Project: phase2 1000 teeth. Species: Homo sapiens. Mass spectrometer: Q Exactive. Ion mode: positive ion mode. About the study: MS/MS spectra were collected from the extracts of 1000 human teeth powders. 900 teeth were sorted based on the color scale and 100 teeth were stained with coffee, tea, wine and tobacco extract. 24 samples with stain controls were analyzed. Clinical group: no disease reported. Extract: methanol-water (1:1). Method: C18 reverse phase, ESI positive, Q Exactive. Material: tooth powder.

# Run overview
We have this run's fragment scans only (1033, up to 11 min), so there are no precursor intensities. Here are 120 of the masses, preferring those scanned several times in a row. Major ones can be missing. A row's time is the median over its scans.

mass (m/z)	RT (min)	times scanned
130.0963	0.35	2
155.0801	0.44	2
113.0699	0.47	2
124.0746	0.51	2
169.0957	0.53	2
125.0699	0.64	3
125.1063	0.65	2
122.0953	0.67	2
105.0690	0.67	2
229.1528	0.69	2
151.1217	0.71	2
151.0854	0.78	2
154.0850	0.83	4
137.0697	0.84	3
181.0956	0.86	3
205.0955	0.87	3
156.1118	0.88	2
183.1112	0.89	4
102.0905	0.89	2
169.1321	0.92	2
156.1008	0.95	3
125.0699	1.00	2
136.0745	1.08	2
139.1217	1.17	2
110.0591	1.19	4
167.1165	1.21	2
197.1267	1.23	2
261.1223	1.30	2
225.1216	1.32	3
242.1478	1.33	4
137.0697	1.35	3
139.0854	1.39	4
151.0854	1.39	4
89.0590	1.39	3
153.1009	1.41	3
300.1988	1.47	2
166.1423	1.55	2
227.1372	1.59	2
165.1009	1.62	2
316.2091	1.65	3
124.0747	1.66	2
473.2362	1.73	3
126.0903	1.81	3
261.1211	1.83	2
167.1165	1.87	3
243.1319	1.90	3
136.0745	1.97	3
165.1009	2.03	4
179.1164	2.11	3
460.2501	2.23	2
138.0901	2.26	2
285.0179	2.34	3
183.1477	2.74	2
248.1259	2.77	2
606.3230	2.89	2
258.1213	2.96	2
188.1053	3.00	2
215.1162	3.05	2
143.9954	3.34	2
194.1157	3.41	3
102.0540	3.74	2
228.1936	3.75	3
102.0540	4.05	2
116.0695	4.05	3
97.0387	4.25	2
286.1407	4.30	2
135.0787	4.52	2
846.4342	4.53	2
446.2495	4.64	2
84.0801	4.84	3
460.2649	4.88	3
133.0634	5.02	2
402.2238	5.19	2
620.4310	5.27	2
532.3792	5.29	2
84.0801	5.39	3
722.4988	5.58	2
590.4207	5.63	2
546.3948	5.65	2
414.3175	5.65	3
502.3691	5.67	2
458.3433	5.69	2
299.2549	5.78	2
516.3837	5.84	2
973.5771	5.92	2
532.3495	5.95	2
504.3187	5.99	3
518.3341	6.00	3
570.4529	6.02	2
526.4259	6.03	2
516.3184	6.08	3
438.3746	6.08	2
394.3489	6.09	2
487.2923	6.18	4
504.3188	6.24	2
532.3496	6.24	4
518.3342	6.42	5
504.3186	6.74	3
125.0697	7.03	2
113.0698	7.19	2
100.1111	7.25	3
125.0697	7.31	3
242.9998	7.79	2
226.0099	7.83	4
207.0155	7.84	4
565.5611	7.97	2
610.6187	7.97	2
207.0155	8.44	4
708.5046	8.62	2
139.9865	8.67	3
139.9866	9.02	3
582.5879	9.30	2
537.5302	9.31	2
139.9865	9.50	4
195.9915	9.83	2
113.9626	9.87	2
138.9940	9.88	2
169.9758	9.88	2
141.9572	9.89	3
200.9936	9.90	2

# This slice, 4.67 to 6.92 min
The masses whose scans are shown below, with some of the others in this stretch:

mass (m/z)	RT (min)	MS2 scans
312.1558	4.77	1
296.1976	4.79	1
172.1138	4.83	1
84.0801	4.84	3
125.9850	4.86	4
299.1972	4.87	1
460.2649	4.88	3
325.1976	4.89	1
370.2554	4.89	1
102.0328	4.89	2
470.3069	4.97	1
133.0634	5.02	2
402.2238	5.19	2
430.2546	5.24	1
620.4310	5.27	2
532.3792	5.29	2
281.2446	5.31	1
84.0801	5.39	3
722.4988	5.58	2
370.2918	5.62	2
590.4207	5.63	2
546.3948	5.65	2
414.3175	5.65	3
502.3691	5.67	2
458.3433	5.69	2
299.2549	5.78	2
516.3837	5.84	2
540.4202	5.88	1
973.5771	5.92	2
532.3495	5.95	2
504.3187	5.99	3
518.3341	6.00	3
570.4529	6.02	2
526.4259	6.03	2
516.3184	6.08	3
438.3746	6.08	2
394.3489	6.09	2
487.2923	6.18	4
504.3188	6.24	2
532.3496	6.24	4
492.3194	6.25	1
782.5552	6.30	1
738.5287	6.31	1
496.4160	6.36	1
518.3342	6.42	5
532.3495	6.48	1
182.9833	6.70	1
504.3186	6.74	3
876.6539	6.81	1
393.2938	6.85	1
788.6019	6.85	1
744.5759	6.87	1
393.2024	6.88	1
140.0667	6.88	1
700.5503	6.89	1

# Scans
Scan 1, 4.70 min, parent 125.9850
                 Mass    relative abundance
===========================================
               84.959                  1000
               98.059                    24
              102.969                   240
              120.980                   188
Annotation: Probably not a sample metabolite as such: calcium adduct ion, CaC3H4NO2+.

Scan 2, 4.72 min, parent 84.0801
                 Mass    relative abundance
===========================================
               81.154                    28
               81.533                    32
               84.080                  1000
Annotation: Best ion formula, uncertain: C5H10N+. May be an in-source fragment.

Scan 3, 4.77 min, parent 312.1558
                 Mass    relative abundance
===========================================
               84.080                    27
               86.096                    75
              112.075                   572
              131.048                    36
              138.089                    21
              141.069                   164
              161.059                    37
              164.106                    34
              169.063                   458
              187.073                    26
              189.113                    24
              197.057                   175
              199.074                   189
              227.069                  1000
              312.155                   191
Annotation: [M+H]+ of C19H21NO3, probably Piperettine, O=C(C=CC=CC=Cc1ccc2c(c1)OCO2)N1CCCCC1. Likely class: Benzodioxoles.
Annotated peaks: 86.096: C5H12N+ from *N1CCCCC1; 112.075: C6H10NO+ from *C(=O)N1CCCCC1; 141.069: C11H9+ loss of C8H13NO3; 169.063: C12H9O+ loss of C7H13NO2; 197.057: C13H9O2+ loss of C6H13NO; 199.074: C13H11O2+ from *C=CC=CC=Cc1ccc2c(c1)OCO2; 227.069: C14H11O3+ from *C(=O)C=CC=CC=Cc1ccc2c(c1)OCO2; 312.155: precursor
Possible structures for C19H21NO3 [M+H]+ (probability): Piperettine, O=C(C=CC=CC=Cc1ccc2c(c1)OCO2)N1CCCCC1: 71%; other: 29%

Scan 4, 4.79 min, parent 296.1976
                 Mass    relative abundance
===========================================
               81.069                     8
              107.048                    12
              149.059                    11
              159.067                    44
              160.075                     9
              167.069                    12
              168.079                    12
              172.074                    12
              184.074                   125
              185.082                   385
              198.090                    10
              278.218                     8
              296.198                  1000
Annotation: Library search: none. Candidate ion formulas, none certain: C20H26NO+ 0.79. The first would be C20H25NO as [M+H]+.

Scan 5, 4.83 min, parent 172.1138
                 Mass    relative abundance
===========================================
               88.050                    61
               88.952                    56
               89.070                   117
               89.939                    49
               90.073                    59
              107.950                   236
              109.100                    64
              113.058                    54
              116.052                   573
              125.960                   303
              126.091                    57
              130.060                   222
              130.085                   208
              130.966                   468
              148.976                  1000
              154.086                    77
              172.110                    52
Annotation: The ion is C9H18NS+. This scan alone may not settle the call. Much of the strong signal is not assigned to this ion.

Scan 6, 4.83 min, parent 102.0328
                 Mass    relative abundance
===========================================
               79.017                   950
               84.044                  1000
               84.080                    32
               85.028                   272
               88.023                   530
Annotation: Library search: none. No formula scored well.

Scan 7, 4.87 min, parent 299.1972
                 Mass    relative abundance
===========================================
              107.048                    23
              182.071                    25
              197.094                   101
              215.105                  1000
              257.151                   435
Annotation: C20H27O2+; most likely C20H26O2 as [M+H]+. No structure assigned.
Annotated peaks: 197.094: C14H13O+ loss of C6H14O; 215.105: C14H15O2+ loss of C6H12; 257.151: C17H21O2+ loss of C3H6
Possible structures for C20H26O2 [M+H]+ (probability): Cc1cc(O)c(C(C)C)cc1-c1cc(C(C)C)c(O)cc1C: 27%; Cc1cc(O)c(-c2c(O)cc(C)cc2C(C)C)c(C(C)C)c1: 6%; Cc1cc(-c2cc(C)cc(C(C)C)c2O)c(O)c(C(C)C)c1: 6%; Cc1cc(-c2cc(C)c(O)cc2C(C)C)c(C(C)C)cc1O: 5%; Cc1cc(-c2cc(C)c(O)c(C(C)C)c2)cc(C(C)C)c1O: 4%; other: 52%

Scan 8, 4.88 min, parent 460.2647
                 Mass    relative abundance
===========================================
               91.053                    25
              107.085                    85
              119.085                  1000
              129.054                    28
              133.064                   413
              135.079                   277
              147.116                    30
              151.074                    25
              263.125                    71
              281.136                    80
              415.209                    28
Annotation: C26H38NO6+; most likely C26H34O6 as [M+NH4]+. No structure assigned. This scan alone may not settle the call.
Annotated peaks: 107.085: C8H11+; 119.085: C9H11+; 133.064: C9H9O+; 135.079: C9H11O+; 263.125: C15H19O4+ loss of C11H19NO2; 281.136: C15H21O5+ loss of C11H17NO

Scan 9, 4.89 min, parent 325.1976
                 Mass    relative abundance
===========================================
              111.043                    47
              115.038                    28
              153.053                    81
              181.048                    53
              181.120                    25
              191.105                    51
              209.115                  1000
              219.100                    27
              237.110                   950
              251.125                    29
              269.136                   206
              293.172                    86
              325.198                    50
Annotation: C18H29O5+; most likely C18H28O5 as [M+H]+. No structure assigned.
Annotated peaks: 111.043: C6H7O2+; 153.053: C8H9O3+ loss of C10H20O2; 181.048: C9H9O4+ loss of C9H20O; 191.105: C12H15O2+ loss of C6H14O3; 209.115: C12H17O3+ loss of C6H12O2; 237.110: C13H17O4+ loss of C5H12O; 269.136: C14H21O5+ loss of C4H8; 293.172: C17H25O4+ loss of CH4O; 325.198: precursor

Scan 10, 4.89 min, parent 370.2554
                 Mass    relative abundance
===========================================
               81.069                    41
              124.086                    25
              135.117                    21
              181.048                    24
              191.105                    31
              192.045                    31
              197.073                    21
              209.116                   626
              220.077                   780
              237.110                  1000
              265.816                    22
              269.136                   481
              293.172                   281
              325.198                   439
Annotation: The ion is C20H36NO5+. This scan alone may not settle the call.
Annotated peaks: 81.069: C6H9+; 209.116: C12H17O3+ loss of C8H19NO2; 269.136: C14H21O5+ loss of C6H15N; 293.172: C17H25O4+; 325.198: C18H29O5+ loss of C2H7N
Possible structures for C20H32O5 [M+NH4]+ (probability): PGI2, CCCCCC(O)C=CC1C(O)CC2OC(=CCCCC(=O)O)CC21: 15%; Prostaglandin E2, CCCCCC(O)C=CC1C(O)CC(=O)C1CC=CCCCC(=O)O: 10%; CC(C)(C)OC(=O)OC12CC3CC(C1)CC(C(=O)OC(C)(C)C)(C3)C2: 3%; other: 72%

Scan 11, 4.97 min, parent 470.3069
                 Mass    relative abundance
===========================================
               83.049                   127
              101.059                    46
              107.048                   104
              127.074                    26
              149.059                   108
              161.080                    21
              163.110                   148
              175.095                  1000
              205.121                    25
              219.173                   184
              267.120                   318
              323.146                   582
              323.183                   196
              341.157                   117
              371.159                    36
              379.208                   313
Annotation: C25H44NO7+; most likely C25H40O7 as [M+NH4]+. No structure assigned.
Annotated peaks: 83.049: C5H7O+; 101.059: C5H9O2+; 107.048: C7H7O+; 149.059: C9H9O2+; 163.110: C11H15O+; 175.095: C8H15O4+; 219.173: C15H23O+; 267.120: C14H19O5+; 323.183: C18H27O5+ loss of C7H17NO2; 341.157: C17H25O7+ loss of C8H19N
Possible structures for C25H40O7 [M+NH4]+ (probability): CCC(=O)OCC(CO)(CO)COC(=O)CCc1cc(C(C)(C)C)c(O)c(C(C)(C)C)c1 (in silico): 20%; other: 80%

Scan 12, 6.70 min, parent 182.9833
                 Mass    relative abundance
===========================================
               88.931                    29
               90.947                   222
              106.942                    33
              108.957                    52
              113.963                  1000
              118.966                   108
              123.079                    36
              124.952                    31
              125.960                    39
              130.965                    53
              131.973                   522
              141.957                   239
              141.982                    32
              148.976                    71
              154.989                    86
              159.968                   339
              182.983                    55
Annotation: Reads as inorganic or metal-containing ion.

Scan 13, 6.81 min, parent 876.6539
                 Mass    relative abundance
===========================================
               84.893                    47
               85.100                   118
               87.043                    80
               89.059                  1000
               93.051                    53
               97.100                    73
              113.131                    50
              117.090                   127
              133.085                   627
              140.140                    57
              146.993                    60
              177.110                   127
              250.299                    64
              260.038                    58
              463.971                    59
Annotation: Tentatively CCCCCCCCCCCCCCCCOCCOCCOCCOCCOCCOCCOCCOCCOCCOCCOCCOCCOCCOCCO or a related isomer (C44H90O15, [M+NH4]+). Likely class: Organooxygen compounds.
Annotated peaks: 85.100: C6H13+; 87.043: C4H7O2+; 89.059: C4H9O2+; 97.100: C7H13+; 113.131: C8H17+; 117.090: C6H13O2+; 133.085: C6H13O3+; 177.110: C8H17O4+; 260.038: C9H10NO8+
Possible structures for C44H90O15 [M+NH4]+ (probability): CCCCCCCCCCCCCCCCOCCOCCOCCOCCOCCOCCOCCOCCOCCOCCOCCOCCOCCOCCO: 43%; other: 57%

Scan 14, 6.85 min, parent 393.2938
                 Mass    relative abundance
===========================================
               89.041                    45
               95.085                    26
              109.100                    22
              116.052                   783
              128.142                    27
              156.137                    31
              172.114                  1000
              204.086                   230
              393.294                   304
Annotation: Best ion formula, uncertain: C22H42NaO4+. This scan alone may not settle the call. Much of the strong signal is not assigned to this ion.

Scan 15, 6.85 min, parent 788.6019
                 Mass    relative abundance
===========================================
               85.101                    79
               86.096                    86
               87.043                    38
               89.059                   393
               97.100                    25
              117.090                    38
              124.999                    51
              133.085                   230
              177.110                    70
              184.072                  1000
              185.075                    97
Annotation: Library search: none. No formula scored well. Low-mass fragments fit 133.085 C6H13O3+, 89.059 C4H9O2+, 86.096 C5H12N+, 85.101 C6H13+. Possible markers: 133.085 (polyethylene glycol unit), 89.059 (polyethylene glycol unit).

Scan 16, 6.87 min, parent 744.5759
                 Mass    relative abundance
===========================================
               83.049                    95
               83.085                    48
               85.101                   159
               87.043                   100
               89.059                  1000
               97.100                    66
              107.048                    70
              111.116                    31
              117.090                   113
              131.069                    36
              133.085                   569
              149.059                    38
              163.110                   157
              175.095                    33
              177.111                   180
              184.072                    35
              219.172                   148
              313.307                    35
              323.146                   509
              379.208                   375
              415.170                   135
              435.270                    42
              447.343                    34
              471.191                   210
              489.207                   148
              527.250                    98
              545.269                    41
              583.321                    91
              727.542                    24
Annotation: Tentatively CCCCCCCCCCCCCCCCOCCOCCOCCOCCOCCOCCOCCOCCOCCOCCOCCO or a related isomer (C38H78O12, [M+NH4]+). Likely class: Organooxygen compounds.
Annotated peaks: 83.049: C5H7O+; 83.085: C6H11+; 85.101: C6H13+; 87.043: C4H7O2+; 89.059: C4H9O2+; 97.100: C7H13+; 107.048: C7H7O+; 117.090: C6H13O2+; 133.085: C6H13O3+; 163.110: C11H15O+; 177.111: C8H17O4+; 219.172: C15H23O+; 323.146: C17H23O6+; 379.208: C21H31O6+
Possible structures for C38H78O12 [M+NH4]+ (probability): CCCCCCCCCCCCCCCCOCCOCCOCCOCCOCCOCCOCCOCCOCCOCCOCCO: 39%; other: 61%

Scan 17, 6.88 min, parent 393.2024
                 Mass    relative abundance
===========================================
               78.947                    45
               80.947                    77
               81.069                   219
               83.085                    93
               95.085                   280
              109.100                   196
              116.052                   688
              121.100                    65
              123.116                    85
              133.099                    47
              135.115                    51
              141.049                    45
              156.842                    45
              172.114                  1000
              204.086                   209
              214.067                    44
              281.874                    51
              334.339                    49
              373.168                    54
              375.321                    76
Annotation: C18H37N2OS3+; most likely C18H36N2OS3 as [M+H]+. No structure assigned.
Annotated peaks: 81.069: C6H9+; 83.085: C6H11+; 95.085: C7H11+; 109.100: C8H13+; 116.052: C5H10NS+; 121.100: C9H13+; 123.116: C9H15+; 133.099: C10H13+; 135.115: C10H15+; 172.114: C9H18NS+; 204.086: C9H18NS2+ loss of C9H19NOS
Possible structures for C18H36N2OS3 [M+H]+ (probability): CCCCN(CCCC)C(=O)SSC(=S)N(CCCC)CCCC (in silico): 10%; CCCCN(CCCC)C(=S)S(=O)C(=S)N(CCCC)CCCC (in silico): 5%; other: 85%

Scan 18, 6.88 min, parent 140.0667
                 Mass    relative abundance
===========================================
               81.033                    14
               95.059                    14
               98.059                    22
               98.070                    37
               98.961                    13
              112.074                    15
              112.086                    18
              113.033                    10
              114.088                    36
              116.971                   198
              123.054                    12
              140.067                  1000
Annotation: Reads as inorganic or metal-containing ion. This scan alone may not settle the call.

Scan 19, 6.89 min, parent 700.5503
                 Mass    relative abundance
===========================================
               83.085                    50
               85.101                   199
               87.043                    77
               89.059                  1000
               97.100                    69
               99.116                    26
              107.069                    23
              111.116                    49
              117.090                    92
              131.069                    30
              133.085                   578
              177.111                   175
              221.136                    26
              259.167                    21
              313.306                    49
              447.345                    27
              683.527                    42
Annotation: Tentatively CCCCCCCCCCCCCCCCOCCOCCOCCOCCOCCOCCOCCOCCOCCOCCO or a related isomer (C36H74O11, [M+NH4]+). Likely class: Organooxygen compounds.
Annotated peaks: 83.085: C6H11+; 85.101: C6H13+; 87.043: C4H7O2+; 89.059: C4H9O2+; 97.100: C7H13+; 111.116: C8H15+; 117.090: C6H13O2+; 133.085: C6H13O3+; 177.111: C8H17O4+; 313.306: C20H41O2+

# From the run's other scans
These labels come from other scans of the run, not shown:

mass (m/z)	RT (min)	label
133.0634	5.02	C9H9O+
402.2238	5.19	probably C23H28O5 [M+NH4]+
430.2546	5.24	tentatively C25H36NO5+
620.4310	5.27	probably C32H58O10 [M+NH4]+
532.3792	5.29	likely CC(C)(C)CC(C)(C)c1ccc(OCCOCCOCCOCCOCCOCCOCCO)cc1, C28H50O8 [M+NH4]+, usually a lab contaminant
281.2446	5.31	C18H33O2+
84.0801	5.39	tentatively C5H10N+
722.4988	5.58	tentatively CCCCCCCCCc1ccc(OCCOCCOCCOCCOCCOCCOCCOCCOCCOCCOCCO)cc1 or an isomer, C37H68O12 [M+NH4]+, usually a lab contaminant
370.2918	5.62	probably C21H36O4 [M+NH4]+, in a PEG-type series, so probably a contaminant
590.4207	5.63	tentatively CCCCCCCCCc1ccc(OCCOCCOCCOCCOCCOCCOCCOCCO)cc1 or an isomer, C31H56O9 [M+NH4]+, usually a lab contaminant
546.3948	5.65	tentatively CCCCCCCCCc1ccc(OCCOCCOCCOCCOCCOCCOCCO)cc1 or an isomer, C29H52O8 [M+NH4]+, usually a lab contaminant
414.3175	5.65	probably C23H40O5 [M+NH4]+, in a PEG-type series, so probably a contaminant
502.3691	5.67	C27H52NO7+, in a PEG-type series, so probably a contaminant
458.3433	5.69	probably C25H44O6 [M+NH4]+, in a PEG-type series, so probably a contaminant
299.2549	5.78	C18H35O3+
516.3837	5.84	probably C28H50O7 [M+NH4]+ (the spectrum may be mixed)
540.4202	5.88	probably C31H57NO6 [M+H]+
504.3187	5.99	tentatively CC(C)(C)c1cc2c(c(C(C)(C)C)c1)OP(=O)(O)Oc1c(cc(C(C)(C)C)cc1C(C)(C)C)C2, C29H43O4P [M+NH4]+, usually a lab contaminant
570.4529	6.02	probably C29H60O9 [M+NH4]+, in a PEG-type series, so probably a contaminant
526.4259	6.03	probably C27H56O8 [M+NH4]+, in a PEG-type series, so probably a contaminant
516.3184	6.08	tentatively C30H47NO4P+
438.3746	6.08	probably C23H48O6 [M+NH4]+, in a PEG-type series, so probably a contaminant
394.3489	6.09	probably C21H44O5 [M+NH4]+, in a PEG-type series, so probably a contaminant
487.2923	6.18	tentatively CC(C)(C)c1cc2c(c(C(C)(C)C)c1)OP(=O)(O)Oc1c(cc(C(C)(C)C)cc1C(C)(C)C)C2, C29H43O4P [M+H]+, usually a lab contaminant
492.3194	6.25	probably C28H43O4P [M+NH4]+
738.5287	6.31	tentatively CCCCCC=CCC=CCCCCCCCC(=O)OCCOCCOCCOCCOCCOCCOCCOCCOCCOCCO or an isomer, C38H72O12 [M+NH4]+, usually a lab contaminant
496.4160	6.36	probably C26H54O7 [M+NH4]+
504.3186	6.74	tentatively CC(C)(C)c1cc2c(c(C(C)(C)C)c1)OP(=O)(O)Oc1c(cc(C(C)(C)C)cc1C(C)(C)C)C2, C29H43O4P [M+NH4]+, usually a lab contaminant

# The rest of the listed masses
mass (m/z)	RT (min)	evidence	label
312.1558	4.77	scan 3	likely Piperettine, C19H21NO3 [M+H]+
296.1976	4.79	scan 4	not assigned
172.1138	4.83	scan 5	probably C9H18NS+ (the spectrum may be mixed)
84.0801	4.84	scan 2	tentatively C5H10N+
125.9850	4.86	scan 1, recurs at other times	probably a calcium adduct ion (perhaps background, or a peak's tail)
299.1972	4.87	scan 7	probably C20H26O2 [M+H]+
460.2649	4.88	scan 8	probably C26H34O6 [M+NH4]+
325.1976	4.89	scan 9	probably C18H28O5 [M+H]+
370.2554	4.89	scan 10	probably C20H36NO5+
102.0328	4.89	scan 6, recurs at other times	not assigned (perhaps background, or a peak's tail)
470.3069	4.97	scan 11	probably C25H40O7 [M+NH4]+
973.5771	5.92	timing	probably [2M+H]+ of the molecule that gives 504.3187 (C29H43O4P), usually a lab contaminant
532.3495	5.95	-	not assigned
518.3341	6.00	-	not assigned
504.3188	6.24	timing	probably [M+NH4]+ of the molecule that gives 487.2923 (C29H43O4P), usually a lab contaminant
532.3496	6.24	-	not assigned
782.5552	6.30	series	probably a PEG-type polymer or detergent, in a series with steps of C2H4O
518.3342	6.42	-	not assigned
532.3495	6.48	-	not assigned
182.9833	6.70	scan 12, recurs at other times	probably an inorganic or metal-containing ion (perhaps background, or a peak's tail)
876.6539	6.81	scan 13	tentatively CCCCCCCCCCCCCCCCOCCOCCOCCOCCOCCOCCOCCOCCOCCOCCOCCOCCOCCOCCO or an isomer, C44H90O15 [M+NH4]+, usually a lab contaminant
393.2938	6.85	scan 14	tentatively C22H42NaO4+ (the spectrum may be mixed)
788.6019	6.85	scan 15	not assigned
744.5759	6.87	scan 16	tentatively CCCCCCCCCCCCCCCCOCCOCCOCCOCCOCCOCCOCCOCCOCCOCCOCCO or an isomer, C38H78O12 [M+NH4]+, usually a lab contaminant
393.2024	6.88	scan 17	probably C18H36N2OS3 [M+H]+
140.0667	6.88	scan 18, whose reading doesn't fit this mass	not assigned
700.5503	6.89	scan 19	tentatively CCCCCCCCCCCCCCCCOCCOCCOCCOCCOCCOCCOCCOCCOCCOCCO or an isomer, C36H74O11 [M+NH4]+, usually a lab contaminant

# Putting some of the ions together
- At 5.99 min, 2 masses probably come from one molecule, tentatively CC(C)(C)c1cc2c(c(C(C)(C)C)c1)OP(=O)(O)Oc1c(cc(C(C)(C)C)cc1C(C)(C)C)C2 (C29H43O4P), usually a lab contaminant: 504.3187 [M+NH4]+ and 973.5771 [2M+H]+.
- At 6.18 min, 2 masses probably come from one molecule, tentatively CC(C)(C)c1cc2c(c(C(C)(C)C)c1)OP(=O)(O)Oc1c(cc(C(C)(C)C)cc1C(C)(C)C)C2 (C29H43O4P), usually a lab contaminant: 487.2923 [M+H]+ and 504.3188 [M+NH4]+.